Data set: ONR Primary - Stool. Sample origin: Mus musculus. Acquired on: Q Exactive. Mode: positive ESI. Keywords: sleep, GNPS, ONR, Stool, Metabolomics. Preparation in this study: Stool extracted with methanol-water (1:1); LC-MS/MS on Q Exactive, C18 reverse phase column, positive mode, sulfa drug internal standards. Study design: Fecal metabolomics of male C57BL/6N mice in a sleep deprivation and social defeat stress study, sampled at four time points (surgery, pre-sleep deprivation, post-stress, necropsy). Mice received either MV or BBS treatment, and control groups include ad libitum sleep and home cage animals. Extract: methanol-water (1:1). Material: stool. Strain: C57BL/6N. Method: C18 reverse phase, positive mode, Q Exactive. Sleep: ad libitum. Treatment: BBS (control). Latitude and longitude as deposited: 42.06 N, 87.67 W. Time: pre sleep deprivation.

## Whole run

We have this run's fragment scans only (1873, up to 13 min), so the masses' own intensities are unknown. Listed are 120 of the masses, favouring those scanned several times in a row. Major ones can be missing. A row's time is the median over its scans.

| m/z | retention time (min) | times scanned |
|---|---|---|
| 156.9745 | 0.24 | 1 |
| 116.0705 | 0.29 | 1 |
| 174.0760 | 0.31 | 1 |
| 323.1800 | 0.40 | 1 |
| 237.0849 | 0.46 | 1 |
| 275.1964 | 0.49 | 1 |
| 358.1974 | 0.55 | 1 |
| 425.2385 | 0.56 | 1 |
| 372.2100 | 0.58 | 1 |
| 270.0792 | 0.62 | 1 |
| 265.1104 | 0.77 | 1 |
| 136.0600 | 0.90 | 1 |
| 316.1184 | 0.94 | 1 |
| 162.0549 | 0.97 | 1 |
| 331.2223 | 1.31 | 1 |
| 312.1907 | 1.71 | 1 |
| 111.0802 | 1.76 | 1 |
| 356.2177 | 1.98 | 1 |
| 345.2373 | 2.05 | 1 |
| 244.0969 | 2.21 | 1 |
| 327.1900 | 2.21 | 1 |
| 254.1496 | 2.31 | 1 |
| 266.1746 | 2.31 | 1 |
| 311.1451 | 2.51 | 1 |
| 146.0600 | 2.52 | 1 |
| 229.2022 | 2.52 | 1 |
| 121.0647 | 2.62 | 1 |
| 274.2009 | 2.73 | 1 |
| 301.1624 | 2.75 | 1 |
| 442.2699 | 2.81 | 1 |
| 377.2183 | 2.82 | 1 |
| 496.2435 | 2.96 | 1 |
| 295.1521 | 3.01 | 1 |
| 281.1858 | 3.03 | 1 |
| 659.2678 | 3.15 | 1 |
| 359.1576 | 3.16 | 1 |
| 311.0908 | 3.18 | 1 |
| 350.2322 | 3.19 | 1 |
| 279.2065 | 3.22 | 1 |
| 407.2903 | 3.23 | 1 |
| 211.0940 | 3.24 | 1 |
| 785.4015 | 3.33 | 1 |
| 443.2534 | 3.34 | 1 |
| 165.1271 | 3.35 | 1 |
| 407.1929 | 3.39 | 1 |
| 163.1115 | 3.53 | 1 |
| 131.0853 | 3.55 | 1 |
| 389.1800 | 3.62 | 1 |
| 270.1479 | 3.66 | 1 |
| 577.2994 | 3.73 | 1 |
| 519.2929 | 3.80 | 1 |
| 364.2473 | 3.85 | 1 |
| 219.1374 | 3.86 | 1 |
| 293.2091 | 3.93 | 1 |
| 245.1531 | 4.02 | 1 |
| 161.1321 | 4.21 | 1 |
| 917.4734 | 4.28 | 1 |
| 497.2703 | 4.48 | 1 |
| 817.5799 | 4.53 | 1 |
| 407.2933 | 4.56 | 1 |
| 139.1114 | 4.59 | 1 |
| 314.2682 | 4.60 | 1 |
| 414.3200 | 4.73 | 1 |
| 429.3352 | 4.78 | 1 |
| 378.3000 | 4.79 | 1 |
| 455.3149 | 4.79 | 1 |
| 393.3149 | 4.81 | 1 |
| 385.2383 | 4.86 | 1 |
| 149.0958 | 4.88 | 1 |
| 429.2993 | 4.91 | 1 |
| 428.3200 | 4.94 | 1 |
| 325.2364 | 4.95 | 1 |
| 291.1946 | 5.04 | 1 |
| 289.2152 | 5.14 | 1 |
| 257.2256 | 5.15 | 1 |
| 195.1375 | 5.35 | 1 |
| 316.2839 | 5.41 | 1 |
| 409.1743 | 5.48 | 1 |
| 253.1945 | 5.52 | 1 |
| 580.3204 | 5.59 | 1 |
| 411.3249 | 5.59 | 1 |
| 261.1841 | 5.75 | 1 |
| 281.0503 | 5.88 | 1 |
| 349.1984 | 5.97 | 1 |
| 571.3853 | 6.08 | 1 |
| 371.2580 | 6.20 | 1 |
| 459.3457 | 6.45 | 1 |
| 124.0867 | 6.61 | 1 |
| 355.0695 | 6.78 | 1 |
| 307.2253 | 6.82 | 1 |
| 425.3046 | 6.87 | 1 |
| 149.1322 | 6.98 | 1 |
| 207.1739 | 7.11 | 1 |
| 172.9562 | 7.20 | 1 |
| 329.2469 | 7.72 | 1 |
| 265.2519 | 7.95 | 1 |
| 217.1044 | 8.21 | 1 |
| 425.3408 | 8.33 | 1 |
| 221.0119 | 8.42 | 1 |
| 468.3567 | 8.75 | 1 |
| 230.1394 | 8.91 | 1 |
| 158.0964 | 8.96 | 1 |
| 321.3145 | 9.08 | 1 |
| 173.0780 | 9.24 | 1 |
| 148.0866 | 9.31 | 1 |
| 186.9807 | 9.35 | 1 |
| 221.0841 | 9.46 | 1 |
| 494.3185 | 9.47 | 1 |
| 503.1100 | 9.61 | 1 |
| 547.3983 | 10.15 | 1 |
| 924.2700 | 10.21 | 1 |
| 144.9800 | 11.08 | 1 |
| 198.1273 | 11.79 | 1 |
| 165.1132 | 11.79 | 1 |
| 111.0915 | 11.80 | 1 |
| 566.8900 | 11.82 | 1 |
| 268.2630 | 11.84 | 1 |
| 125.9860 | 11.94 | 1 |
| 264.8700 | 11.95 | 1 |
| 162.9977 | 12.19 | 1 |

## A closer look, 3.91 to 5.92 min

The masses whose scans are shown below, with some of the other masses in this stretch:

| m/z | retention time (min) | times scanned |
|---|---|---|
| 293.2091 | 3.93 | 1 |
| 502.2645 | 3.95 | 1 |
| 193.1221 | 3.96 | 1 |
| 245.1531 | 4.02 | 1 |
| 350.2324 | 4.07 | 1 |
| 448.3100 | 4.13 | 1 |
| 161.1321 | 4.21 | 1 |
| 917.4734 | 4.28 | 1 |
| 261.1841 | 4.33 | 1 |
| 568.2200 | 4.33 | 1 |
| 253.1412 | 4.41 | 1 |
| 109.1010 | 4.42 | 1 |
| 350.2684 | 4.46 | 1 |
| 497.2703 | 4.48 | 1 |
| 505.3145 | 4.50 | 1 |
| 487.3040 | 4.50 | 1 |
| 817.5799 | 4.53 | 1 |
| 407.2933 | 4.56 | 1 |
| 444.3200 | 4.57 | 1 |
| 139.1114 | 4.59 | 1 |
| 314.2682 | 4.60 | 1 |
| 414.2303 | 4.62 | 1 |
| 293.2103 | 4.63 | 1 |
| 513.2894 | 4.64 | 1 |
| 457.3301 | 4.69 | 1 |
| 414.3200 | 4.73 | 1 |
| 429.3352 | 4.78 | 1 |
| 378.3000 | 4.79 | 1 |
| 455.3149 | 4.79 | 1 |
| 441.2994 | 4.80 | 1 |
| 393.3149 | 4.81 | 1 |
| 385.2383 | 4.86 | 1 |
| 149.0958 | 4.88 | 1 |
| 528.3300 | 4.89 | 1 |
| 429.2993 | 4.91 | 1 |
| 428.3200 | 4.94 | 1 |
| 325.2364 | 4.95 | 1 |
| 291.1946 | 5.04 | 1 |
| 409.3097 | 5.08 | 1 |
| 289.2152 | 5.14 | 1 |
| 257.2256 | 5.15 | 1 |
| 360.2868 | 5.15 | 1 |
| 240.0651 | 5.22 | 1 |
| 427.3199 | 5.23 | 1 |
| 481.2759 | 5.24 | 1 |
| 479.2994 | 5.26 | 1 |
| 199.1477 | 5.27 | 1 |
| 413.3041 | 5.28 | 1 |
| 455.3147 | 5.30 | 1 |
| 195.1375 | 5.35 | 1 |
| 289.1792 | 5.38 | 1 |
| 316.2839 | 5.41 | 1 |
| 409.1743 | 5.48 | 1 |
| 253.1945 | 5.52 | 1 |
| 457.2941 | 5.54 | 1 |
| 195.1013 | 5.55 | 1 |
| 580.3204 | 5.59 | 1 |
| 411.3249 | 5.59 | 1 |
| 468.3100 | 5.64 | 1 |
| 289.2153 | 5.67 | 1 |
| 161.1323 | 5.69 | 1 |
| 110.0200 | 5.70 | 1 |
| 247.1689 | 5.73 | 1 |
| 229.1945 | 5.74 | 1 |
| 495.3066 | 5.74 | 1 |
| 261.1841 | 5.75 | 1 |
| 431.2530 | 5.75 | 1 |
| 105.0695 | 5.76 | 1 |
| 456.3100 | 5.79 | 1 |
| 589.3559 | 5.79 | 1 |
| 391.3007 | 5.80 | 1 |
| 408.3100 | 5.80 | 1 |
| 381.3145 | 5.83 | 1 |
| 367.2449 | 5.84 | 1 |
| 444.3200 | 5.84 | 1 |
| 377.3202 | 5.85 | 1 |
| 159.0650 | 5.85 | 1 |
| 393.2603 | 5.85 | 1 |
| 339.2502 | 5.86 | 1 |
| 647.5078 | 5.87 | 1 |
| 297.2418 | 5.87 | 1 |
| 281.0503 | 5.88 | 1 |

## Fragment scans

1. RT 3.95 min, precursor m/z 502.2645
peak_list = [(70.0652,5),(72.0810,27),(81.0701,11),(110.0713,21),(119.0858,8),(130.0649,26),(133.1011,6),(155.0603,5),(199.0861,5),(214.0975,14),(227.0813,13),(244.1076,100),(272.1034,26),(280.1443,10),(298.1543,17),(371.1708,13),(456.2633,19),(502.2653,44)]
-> Small ions: 133.1011 C10H13+, 130.0649 C9H8N+, 119.0858 C9H11+, 110.0713 C5H8N3+, 81.0701 C6H9+, 72.0810 C4H10N+, 70.0652 C4H8N+. Commonly read as 130.0649 (indole methylene), 110.0713 (histidine immonium), though other structures fit. Ranked ion formulas (unconfirmed): C25H36N5O6+ 0.09.

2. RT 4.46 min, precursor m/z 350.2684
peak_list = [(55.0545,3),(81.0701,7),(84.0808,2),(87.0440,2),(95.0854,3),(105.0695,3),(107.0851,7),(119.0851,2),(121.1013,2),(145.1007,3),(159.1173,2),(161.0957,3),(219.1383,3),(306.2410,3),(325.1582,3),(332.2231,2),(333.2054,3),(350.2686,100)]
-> Composition C21H36NO3+; not identified further. (p = 1.00).
Fragment ions: 55.0545: C4H7+; 81.0701: C6H9+; 87.0440: C4H7O2+; 95.0854: C7H11+; 105.0695: C8H9+; 107.0851: C8H11+; 119.0851: C9H11+; 121.1013: C9H13+; 145.1007: C11H13+; 159.1173: C12H15+; 161.0957: C11H13O+; 219.1383: C14H19O2+; 350.2686: C21H36NO3+ (precursor)

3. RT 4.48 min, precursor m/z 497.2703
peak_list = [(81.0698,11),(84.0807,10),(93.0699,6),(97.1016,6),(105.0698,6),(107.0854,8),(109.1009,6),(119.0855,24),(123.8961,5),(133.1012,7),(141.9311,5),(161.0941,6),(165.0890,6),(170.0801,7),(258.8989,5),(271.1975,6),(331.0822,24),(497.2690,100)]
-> Small ions: 133.1012 C10H13+, 119.0855 C9H11+, 109.1009 C8H13+, 107.0854 C8H11+, 105.0698 C8H9+, 97.1016 C7H13+, 93.0699 C7H9+, 84.0807 C5H10N+, 81.0698 C6H9+. Commonly read as 84.0807 (lysine or pipecolate immonium), though other structures fit.

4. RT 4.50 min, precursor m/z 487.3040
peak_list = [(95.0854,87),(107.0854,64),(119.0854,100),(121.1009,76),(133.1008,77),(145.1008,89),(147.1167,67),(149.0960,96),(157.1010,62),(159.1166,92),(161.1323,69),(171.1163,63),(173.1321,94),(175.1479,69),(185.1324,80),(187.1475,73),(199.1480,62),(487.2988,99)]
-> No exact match. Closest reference: ilexgeninA, CC1CCC2(C(=O)O)CCC3(C)C(=CCC4C5(C)CCC(O)C(C)(C(=O)O)C5CCC43C)C2C1(C)O ([M+H]+ 503.3367), shifted by -16.0313 (-CH4). So [M+H]+ of C29H42O6. The formula is firmer than the structure.
Fragment ions: 95.0854: C7H11+; 107.0854: C8H11+; 119.0854: C9H11+; 121.1009: C9H13+; 133.1008: C10H13+; 145.1008: C11H13+; 147.1167: C11H15+; 157.1010: C12H13+; 159.1166: C12H15+; 161.1323: C12H17+; 171.1163: C13H15+; 173.1321: C13H17+; 175.1479: C13H19+; 185.1324: C14H17+; 187.1475: C14H19+; 199.1480: C15H19+

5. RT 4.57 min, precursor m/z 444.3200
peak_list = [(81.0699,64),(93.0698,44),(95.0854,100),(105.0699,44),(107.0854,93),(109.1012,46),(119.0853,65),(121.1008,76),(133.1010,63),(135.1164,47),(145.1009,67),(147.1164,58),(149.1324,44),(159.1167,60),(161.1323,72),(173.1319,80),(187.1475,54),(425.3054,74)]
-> Ranked ion formulas (unconfirmed): C26H42N3O3+ 0.72. If right, neutral C26H41N3O3, [M+H]+. Under C26H42N3O3+: assigned ions: 187.1475 C14H19+, 173.1319 C13H17+, 161.1323 C12H17+, 159.1167 C12H15+, 149.1324 C11H17+, 147.1164 C11H15+, 145.1009 C11H13+, 135.1164 C10H15+, 133.1010 C10H13+, 121.1008 C9H13+, 119.0853 C9H11+, 109.1012 C8H13+, 107.0854 C8H11+, 105.0699 C8H9+, 95.0854 C7H11+, 93.0698 C7H9+, 81.0699 C6H9+.

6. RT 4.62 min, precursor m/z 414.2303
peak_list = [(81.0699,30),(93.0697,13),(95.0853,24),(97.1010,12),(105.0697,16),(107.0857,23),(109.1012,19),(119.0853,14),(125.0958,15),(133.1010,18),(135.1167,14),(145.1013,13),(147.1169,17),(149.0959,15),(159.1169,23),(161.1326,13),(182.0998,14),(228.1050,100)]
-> Level 4: C21H35NO5S | [M+H]+.
Fragment ions: 81.0699: C6H9+; 93.0697: C7H9+; 95.0853: C7H11+; 97.1010: C7H13+; 105.0697: C8H9+; 107.0857: C8H11+; 109.1012: C8H13+; 119.0853: C9H11+; 125.0958: C8H13O+; 133.1010: C10H13+; 135.1167: C10H15+; 145.1013: C11H13+; 147.1169: C11H15+; 149.0959: C10H13O+; 159.1169: C12H15+; 161.1326: C12H17+; 182.0998: C10H16NS+; 228.1050: C11H18NO2S+

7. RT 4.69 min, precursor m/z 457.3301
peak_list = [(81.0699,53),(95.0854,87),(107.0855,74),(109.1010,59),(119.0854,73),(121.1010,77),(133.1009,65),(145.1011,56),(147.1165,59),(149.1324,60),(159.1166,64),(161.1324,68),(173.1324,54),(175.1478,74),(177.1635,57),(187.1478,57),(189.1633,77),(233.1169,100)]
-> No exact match. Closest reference: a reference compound, CC(C(O)C=CC(C)(C)O)C1CCC2(C)C3C(=O)C=C4C(CCC(O)C4(C)C)C3(C)CCC12C ([M+H]+ 473.3625), shifted by -16.0313 (-CH4). Ion C29H45O4+, neutral C29H44O4. The formula is firmer than the structure.
Fragment ions: 81.0699: C6H9+; 95.0854: C7H11+; 107.0855: C8H11+; 109.1010: C8H13+; 119.0854: C9H11+; 121.1010: C9H13+; 133.1009: C10H13+; 145.1011: C11H13+; 147.1165: C11H15+; 149.1324: C11H17+; 159.1166: C12H15+; 161.1324: C12H17+; 173.1324: C13H17+; 175.1478: C13H19+; 187.1478: C14H19+; 189.1633: C14H21+

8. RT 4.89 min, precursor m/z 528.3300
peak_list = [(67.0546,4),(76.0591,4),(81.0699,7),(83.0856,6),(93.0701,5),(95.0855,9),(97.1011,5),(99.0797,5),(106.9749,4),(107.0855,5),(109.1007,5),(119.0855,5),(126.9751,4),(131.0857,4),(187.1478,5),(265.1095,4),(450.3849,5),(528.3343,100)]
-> Best ion formula, uncertain: C31H46NO6+. Another ion of the same compound would help confirm this. (p = 0.59).
Fragment ions: 67.0546: C5H7+; 81.0699: C6H9+; 83.0856: C6H11+; 93.0701: C7H9+; 95.0855: C7H11+; 97.1011: C7H13+; 99.0797: C6H11O+; 107.0855: C8H11+; 109.1007: C8H13+; 119.0855: C9H11+; 131.0857: C10H11+; 187.1478: C14H19+; 265.1095: C17H15NO2+•; 528.3343: C31H46NO6+ (precursor)

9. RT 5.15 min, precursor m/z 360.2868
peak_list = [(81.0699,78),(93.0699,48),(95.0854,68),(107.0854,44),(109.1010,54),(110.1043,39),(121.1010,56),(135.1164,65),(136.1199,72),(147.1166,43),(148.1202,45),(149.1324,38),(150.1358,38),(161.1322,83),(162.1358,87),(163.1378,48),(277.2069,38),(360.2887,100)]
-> Small ions: 149.1324 C11H17+, 147.1166 C11H15+, 135.1164 C10H15+, 121.1010 C9H13+, 109.1010 C8H13+, 107.0854 C8H11+, 95.0854 C7H11+, 93.0699 C7H9+, 81.0699 C6H9+.

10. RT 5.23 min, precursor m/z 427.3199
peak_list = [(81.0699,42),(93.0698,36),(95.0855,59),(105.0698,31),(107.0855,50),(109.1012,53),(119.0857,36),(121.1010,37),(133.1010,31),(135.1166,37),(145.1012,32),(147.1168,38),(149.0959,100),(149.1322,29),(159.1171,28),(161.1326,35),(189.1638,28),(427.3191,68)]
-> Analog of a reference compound (COC(=O)C1(C)CCC2(C)CCC3(C)C(=C2C1)CC(=O)C1C2(C)CCC(O)C(C)(C)C2CCC13C); mass difference -58.0419, -C3H6O. So [M+H]+ of C28H42O3. The scaffold is a hypothesis.
Fragment ions: 81.0699: C6H9+; 93.0698: C7H9+; 95.0855: C7H11+; 105.0698: C8H9+; 107.0855: C8H11+; 109.1012: C8H13+; 119.0857: C9H11+; 121.1010: C9H13+; 133.1010: C10H13+; 135.1166: C10H15+; 145.1012: C11H13+; 147.1168: C11H15+; 149.0959: C10H13O+; 149.1322: C11H17+; 159.1171: C12H15+; 161.1326: C12H17+; 189.1638: C14H21+; 427.3191: C28H43O3+ (precursor)

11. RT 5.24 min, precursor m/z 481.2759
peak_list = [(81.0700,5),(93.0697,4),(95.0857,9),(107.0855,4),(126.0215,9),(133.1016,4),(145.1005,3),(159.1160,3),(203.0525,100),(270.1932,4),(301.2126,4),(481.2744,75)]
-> Ion C24H42NaO8+, likely [M+Na]+ of C24H42O8; structure open. (p = 0.90).
Fragment ions: 81.0700: C6H9+; 95.0857: C7H11+; 107.0855: C8H11+; 203.0525: C6H12NaO6+; 481.2744: C24H42NaO8+ (precursor)

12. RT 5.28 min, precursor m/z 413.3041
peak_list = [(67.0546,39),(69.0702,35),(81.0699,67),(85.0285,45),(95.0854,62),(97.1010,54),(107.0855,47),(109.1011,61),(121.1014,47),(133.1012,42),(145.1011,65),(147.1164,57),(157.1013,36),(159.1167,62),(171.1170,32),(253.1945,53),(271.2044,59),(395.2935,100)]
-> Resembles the [M+H]+ spectrum of Dehydroeburicoic acid (C=C(CCC(C(=O)O)C1CCC2(C)C3=CCC4C(C)(CCC(O)C4(C)C)C3=CCC12C)C(C)C, m/z 469.3676); the precursor differs by -C4H8. So [M+H]+ of C27H40O3. The scaffold is a hypothesis.
Fragment ions: 67.0546: C5H7+; 69.0702: C5H9+; 81.0699: C6H9+; 95.0854: C7H11+; 97.1010: C7H13+; 107.0855: C8H11+; 109.1011: C8H13+; 121.1014: C9H13+; 133.1012: C10H13+; 145.1011: C11H13+; 147.1164: C11H15+; 157.1013: C12H13+; 159.1167: C12H15+; 171.1170: C13H15+; 253.1945: C19H25+

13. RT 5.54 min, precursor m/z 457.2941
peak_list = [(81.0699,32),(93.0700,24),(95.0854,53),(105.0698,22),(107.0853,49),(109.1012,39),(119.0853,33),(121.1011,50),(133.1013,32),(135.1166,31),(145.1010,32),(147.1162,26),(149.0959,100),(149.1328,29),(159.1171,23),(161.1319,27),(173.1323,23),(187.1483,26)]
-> Composition C28H41O5+; not identified further. (p = 0.96).
Fragment ions: 81.0699: C6H9+; 93.0700: C7H9+; 95.0854: C7H11+; 105.0698: C8H9+; 107.0853: C8H11+; 109.1012: C8H13+; 119.0853: C9H11+; 121.1011: C9H13+; 133.1013: C10H13+; 135.1166: C10H15+; 145.1010: C11H13+; 147.1162: C11H15+; 149.0959: C10H13O+; 149.1328: C11H17+; 159.1171: C12H15+; 161.1319: C12H17+; 173.1323: C13H17+; 187.1483: C14H19+

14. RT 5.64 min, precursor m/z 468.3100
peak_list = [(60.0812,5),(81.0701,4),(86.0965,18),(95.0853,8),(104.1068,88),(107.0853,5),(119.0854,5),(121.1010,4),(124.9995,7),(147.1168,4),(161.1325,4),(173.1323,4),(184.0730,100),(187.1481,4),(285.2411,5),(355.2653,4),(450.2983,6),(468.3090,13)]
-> Composition C22H47NO7P+; not identified further. (p = 1.00).
Fragment ions: 60.0812: C3H10N+; 86.0965: C5H12N+; 95.0853: C7H11+; 104.1068: C5H14NO+; 107.0853: C8H11+; 119.0854: C9H11+; 121.1010: C9H13+; 124.9995: C2H6O4P+; 173.1323: C13H17+; 184.0730: C5H15NO4P+; 187.1481: C14H19+; 285.2411: C17H33O3+; 450.2983: C22H45NO6P+ (loss of H2O); 468.3090: C22H47NO7P+ (precursor)

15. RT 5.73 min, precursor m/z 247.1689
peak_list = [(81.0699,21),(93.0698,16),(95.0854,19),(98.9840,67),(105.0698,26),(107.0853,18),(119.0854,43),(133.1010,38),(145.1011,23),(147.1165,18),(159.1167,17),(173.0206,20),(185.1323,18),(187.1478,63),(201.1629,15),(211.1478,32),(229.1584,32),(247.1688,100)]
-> Composition C16H23O2+; not identified further. (p = 1.00).
Fragment ions: 81.0699: C6H9+; 93.0698: C7H9+; 95.0854: C7H11+; 105.0698: C8H9+; 107.0853: C8H11+; 119.0854: C9H11+; 133.1010: C10H13+; 145.1011: C11H13+; 147.1165: C11H15+; 159.1167: C12H15+ (loss of C4H8O2); 185.1323: C14H17+ (loss of C2H6O2); 187.1478: C14H19+ (loss of C2H4O2); 201.1629: C15H21+ (loss of CH2O2); 211.1478: C16H19+ (loss of 2 H2O); 229.1584: C16H21O+ (loss of H2O); 247.1688: C16H23O2+ (precursor)

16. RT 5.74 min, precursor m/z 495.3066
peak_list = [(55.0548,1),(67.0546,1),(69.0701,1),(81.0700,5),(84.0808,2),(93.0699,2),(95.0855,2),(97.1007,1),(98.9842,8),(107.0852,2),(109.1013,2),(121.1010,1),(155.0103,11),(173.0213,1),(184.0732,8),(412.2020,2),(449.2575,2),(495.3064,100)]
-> Small ions: 121.1010 C9H13+, 109.1013 C8H13+, 107.0852 C8H11+, 97.1007 C7H13+, 95.0855 C7H11+, 93.0699 C7H9+, 84.0808 C5H10N+, 81.0700 C6H9+, 69.0701 C5H9+, 67.0546 C5H7+, 55.0548 C4H7+. Commonly read as 84.0808 (lysine or pipecolate immonium), though other structures fit.

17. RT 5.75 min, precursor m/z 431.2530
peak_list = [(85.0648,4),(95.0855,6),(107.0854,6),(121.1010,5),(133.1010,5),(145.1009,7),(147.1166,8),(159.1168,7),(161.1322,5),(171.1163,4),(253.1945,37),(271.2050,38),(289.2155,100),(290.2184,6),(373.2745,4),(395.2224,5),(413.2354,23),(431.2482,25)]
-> Ranked ion formulas (unconfirmed): C24H35N2O5+ 0.50. Under C24H35N2O5+: fragments: 289.2155 C19H29O2+, 271.2050 C19H27O+, 253.1945 C19H25+, 171.1163 C13H15+, 161.1322 C12H17+, 159.1168 C12H15+, 147.1166 C11H15+, 145.1009 C11H13+, 133.1010 C10H13+, 121.1010 C9H13+, 107.0854 C8H11+, 95.0855 C7H11+, 85.0648 C5H9O+.

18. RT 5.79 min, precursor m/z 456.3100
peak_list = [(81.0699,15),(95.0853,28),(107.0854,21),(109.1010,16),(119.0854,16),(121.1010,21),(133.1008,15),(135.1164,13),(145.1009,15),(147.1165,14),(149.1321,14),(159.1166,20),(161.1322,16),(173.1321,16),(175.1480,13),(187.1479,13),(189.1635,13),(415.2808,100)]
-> Best ion formula, uncertain: C28H42NO4+. (p = 0.80).
Fragment ions: 81.0699: C6H9+; 95.0853: C7H11+; 107.0854: C8H11+; 109.1010: C8H13+; 119.0854: C9H11+; 121.1010: C9H13+; 133.1008: C10H13+; 135.1164: C10H15+; 145.1009: C11H13+; 147.1165: C11H15+; 149.1321: C11H17+; 159.1166: C12H15+; 161.1322: C12H17+; 173.1321: C13H17+; 175.1480: C13H19+; 187.1479: C14H19+; 189.1635: C14H21+

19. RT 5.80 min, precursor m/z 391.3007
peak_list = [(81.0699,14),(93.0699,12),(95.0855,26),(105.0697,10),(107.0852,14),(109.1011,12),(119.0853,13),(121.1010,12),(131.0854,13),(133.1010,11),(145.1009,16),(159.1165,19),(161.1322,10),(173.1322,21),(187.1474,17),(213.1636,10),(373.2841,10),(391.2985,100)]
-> Best ion formula, uncertain: C28H39O+. Another ion of the same compound would help confirm this. (p = 0.58).
Fragment ions: 81.0699: C6H9+; 93.0699: C7H9+; 95.0855: C7H11+; 105.0697: C8H9+; 107.0852: C8H11+; 109.1011: C8H13+; 119.0853: C9H11+; 121.1010: C9H13+; 131.0854: C10H11+; 133.1010: C10H13+; 145.1009: C11H13+; 159.1165: C12H15+; 161.1322: C12H17+; 173.1322: C13H17+; 187.1474: C14H19+; 213.1636: C16H21+; 391.2985: C28H39O+ (precursor)

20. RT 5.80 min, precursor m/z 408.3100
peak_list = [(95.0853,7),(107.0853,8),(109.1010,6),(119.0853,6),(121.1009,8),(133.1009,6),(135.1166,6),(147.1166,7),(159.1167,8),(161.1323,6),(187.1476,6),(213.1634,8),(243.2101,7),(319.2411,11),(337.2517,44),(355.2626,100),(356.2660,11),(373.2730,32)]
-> [M+NH4]+ of C24H38O4; a weak lead is 7alpha-hydroxy-3-oxo-5beta-cholan-24-oate, CC(CCC(=O)O)C1CCC2C3C(O)CC4CC(=O)CCC4(C)C3CCC12C or something close to it. (p = 0.68).
Fragment ions: 95.0853: C7H11+; 107.0853: C8H11+; 109.1010: C8H13+; 119.0853: C9H11+; 121.1009: C9H13+; 133.1009: C10H13+; 135.1166: C10H15+; 147.1166: C11H15+; 159.1167: C12H15+; 161.1323: C12H17+; 187.1476: C14H19+; 213.1634: C16H21+; 243.2101: C18H27+; 319.2411: C24H31+; 337.2517: C24H33O+; 355.2626: C24H35O2+ (loss of 2 H2O + NH3); 373.2730: C24H37O3+ (loss of H2O + NH3)

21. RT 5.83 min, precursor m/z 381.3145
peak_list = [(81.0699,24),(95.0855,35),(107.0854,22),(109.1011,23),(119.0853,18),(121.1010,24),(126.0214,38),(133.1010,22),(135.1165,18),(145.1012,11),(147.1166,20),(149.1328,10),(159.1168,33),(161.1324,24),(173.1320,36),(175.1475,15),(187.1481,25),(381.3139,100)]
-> Composition C27H41O+; not identified further. (p = 0.99).
Fragment ions: 81.0699: C6H9+; 95.0855: C7H11+; 107.0854: C8H11+; 109.1011: C8H13+; 119.0853: C9H11+; 121.1010: C9H13+; 133.1010: C10H13+; 135.1165: C10H15+; 145.1012: C11H13+; 147.1166: C11H15+; 149.1328: C11H17+; 159.1168: C12H15+; 161.1324: C12H17+; 173.1320: C13H17+; 175.1475: C13H19+; 187.1481: C14H19+; 381.3139: C27H41O+ (precursor)

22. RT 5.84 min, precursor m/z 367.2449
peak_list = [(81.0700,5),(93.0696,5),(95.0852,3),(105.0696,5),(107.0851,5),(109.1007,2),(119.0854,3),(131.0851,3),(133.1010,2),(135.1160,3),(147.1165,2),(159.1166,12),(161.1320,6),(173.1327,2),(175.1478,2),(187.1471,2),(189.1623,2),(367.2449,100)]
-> Small ions: 173.1327 C13H17+, 161.1320 C12H17+, 159.1166 C12H15+, 147.1165 C11H15+, 135.1160 C10H15+, 133.1010 C10H13+, 131.0851 C10H11+, 119.0854 C9H11+, 109.1007 C8H13+, 107.0851 C8H11+, 105.0696 C8H9+, 95.0852 C7H11+, 93.0696 C7H9+, 81.0700 C6H9+. Ranked ion formulas (unconfirmed): C19H36NaO5+ 0.11.

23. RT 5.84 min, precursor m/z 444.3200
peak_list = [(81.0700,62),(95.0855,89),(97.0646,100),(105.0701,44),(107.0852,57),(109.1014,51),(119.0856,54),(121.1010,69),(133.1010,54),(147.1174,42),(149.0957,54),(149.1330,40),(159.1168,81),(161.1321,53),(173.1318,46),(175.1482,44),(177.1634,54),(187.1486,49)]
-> Best ion formula, uncertain: C28H43O4+. What was isolated is the M+1 isotope of that ion. (p = 0.65)

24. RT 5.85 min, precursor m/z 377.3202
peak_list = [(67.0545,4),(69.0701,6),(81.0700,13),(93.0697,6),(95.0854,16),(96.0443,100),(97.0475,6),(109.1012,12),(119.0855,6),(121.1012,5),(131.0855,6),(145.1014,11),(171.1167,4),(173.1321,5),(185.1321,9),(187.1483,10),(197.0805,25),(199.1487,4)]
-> Best ion formula, uncertain: C28H41+. This scan alone may not settle the call.

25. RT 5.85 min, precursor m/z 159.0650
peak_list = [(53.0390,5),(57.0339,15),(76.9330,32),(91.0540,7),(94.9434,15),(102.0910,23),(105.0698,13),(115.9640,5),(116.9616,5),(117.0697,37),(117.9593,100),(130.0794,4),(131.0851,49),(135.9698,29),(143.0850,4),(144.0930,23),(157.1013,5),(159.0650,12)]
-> Likely inorganic or metal-containing ion. This scan alone may not settle the call. (p = 0.78)

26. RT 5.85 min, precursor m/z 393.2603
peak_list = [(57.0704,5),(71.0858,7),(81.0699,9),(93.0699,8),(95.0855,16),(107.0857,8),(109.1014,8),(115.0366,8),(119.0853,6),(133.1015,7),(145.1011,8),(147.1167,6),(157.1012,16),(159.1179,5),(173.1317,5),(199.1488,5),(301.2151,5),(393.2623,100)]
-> Best ion formula, uncertain: C21H38NaO5+. Another ion of the same compound would help confirm this. (p = 0.77).
Fragment ions: 57.0704: C4H9+; 71.0858: C5H11+; 81.0699: C6H9+; 93.0699: C7H9+; 95.0855: C7H11+; 107.0857: C8H11+; 109.1014: C8H13+; 115.0366: C3H8NaO3+; 119.0853: C9H11+; 133.1015: C10H13+; 145.1011: C11H13+; 147.1167: C11H15+; 157.1012: C12H13+; 173.1317: C13H17+; 199.1488: C15H19+; 301.2151: C20H29O2+; 393.2623: C21H38NaO5+ (precursor)

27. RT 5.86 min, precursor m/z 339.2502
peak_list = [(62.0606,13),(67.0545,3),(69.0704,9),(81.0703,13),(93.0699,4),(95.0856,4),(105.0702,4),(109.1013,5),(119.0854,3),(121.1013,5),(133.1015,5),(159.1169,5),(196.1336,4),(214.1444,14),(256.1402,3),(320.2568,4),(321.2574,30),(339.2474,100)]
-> Small ions: 133.1015 C10H13+, 121.1013 C9H13+, 119.0854 C9H11+, 109.1013 C8H13+, 105.0702 C8H9+, 95.0856 C7H11+, 93.0699 C7H9+, 81.0703 C6H9+, 69.0704 C5H9+, 67.0545 C5H7+, 62.0606 C2H8NO+.

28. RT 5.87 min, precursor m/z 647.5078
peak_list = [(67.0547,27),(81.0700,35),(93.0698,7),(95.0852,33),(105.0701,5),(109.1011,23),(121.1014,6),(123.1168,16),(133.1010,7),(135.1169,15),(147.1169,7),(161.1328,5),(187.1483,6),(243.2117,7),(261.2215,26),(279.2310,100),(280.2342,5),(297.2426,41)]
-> Ranked ion formulas (unconfirmed): C36H71O9+ 0.86. If right, neutral C36H70O9, [M+H]+. Under C36H71O9+: assigned ions: 297.2426 C18H33O3+, 279.2310 C18H31O2+, 261.2215 C18H29O+, 187.1483 C14H19+, 161.1328 C12H17+, 147.1169 C11H15+, 135.1169 C10H15+, 133.1010 C10H13+, 123.1168 C9H15+, 121.1014 C9H13+, 109.1011 C8H13+, 105.0701 C8H9+, 95.0852 C7H11+, 93.0698 C7H9+, 81.0700 C6H9+, 67.0547 C5H7+.

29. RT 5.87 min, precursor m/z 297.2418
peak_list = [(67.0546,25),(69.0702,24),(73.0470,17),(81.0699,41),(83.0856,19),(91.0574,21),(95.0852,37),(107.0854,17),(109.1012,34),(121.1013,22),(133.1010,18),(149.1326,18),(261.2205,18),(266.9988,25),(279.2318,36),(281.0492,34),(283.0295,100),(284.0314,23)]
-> Composition C18H33O3+; not identified further. (p = 1.00).
Fragment ions: 67.0546: C5H7+; 69.0702: C5H9+; 81.0699: C6H9+; 83.0856: C6H11+; 95.0852: C7H11+; 107.0854: C8H11+; 109.1012: C8H13+; 121.1013: C9H13+; 133.1010: C10H13+; 149.1326: C11H17+; 261.2205: C18H29O+ (loss of 2 H2O); 279.2318: C18H31O2+ (loss of H2O)

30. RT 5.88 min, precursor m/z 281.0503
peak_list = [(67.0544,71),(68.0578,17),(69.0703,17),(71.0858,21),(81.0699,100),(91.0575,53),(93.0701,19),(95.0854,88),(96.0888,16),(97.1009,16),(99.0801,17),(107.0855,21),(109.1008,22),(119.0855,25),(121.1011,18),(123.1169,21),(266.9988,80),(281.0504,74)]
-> Likely siloxane background ion. This scan alone may not settle the call. (p = 0.93)

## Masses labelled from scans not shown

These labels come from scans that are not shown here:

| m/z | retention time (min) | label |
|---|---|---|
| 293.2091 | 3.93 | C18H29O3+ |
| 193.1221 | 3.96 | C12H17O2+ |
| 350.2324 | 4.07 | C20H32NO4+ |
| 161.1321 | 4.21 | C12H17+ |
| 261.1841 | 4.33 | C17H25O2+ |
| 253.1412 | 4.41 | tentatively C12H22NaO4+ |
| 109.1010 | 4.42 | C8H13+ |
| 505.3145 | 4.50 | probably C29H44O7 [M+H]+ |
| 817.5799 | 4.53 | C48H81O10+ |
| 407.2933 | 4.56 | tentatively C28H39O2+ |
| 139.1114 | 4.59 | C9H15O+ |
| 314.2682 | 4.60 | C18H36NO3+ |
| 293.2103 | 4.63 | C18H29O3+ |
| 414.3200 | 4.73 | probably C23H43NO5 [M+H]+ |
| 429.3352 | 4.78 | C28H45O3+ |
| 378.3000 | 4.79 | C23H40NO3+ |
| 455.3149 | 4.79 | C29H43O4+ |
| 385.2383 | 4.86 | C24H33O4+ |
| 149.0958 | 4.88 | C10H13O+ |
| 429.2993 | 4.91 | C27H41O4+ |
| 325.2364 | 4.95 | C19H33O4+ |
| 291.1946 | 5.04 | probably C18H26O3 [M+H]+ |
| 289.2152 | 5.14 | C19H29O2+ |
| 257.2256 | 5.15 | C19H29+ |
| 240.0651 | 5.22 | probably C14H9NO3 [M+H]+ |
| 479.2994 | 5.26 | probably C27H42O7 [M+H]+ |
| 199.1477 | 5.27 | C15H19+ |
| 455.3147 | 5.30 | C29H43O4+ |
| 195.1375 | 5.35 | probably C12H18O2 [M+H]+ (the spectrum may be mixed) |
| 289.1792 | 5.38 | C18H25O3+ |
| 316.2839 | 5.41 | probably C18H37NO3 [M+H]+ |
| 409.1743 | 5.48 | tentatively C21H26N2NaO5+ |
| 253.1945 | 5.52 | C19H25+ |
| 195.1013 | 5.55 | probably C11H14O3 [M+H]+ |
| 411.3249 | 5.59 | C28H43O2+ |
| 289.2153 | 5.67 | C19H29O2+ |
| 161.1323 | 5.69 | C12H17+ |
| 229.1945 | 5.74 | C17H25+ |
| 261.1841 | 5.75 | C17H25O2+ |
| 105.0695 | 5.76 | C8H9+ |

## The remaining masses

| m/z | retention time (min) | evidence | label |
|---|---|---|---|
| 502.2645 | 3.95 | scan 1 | unlabelled |
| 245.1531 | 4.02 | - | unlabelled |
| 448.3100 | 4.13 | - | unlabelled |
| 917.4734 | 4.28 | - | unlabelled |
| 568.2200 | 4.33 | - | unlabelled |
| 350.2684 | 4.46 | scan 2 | C21H36NO3+ |
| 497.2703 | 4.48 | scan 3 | unlabelled |
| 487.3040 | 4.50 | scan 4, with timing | probably [M+H-H2O]+ of the molecule that gives 505.3145 (C29H44O7) |
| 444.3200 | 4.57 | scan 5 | unlabelled |
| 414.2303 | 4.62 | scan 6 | probably C21H35NO5S [M+H]+ |
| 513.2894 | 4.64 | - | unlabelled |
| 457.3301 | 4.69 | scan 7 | probably C29H44O4 [M+H]+ |
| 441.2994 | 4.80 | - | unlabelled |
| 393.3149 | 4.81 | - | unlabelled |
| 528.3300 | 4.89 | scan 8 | tentatively C31H46NO6+ |
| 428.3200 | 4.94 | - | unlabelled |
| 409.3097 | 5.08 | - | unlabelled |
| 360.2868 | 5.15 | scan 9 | unlabelled |
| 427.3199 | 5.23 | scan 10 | probably C28H42O3 [M+H]+ |
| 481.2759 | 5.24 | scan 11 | probably C24H42O8 [M+Na]+ |
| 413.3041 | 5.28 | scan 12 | probably C27H40O3 [M+H]+ |
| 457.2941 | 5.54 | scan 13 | C28H41O5+ |
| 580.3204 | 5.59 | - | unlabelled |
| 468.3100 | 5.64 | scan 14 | C22H47NO7P+ |
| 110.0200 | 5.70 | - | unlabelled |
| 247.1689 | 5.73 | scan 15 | C16H23O2+ |
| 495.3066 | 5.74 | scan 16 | unlabelled |
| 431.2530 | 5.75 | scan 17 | unlabelled |
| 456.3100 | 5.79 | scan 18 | tentatively C28H42NO4+ |
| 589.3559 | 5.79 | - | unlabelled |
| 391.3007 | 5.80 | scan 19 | tentatively C28H39O+ |
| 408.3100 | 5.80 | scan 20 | tentatively 7alpha-hydroxy-3-oxo-5beta-cholan-24-oate or an isomer, C24H38O4 [M+NH4]+ |
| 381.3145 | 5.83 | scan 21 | C27H41O+ |
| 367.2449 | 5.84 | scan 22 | unlabelled |
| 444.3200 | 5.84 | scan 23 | perhaps an isotope peak of C28H43O4+ |
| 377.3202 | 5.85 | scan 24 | tentatively C28H41+ |
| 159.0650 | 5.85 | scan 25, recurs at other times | probably an inorganic or metal-containing ion (perhaps background, or a peak's tail) |
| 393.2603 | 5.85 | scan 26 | tentatively C21H38NaO5+ |
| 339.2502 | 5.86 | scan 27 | unlabelled |
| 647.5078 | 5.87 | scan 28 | unlabelled |
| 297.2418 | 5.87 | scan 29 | C18H33O3+ |
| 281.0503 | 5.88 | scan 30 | probably a siloxane background ion |

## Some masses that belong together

- At 4.50 min, 2 masses probably come from one molecule, C29H44O7: 505.3145 [M+H]+ and 487.3040 [M+H-H2O]+.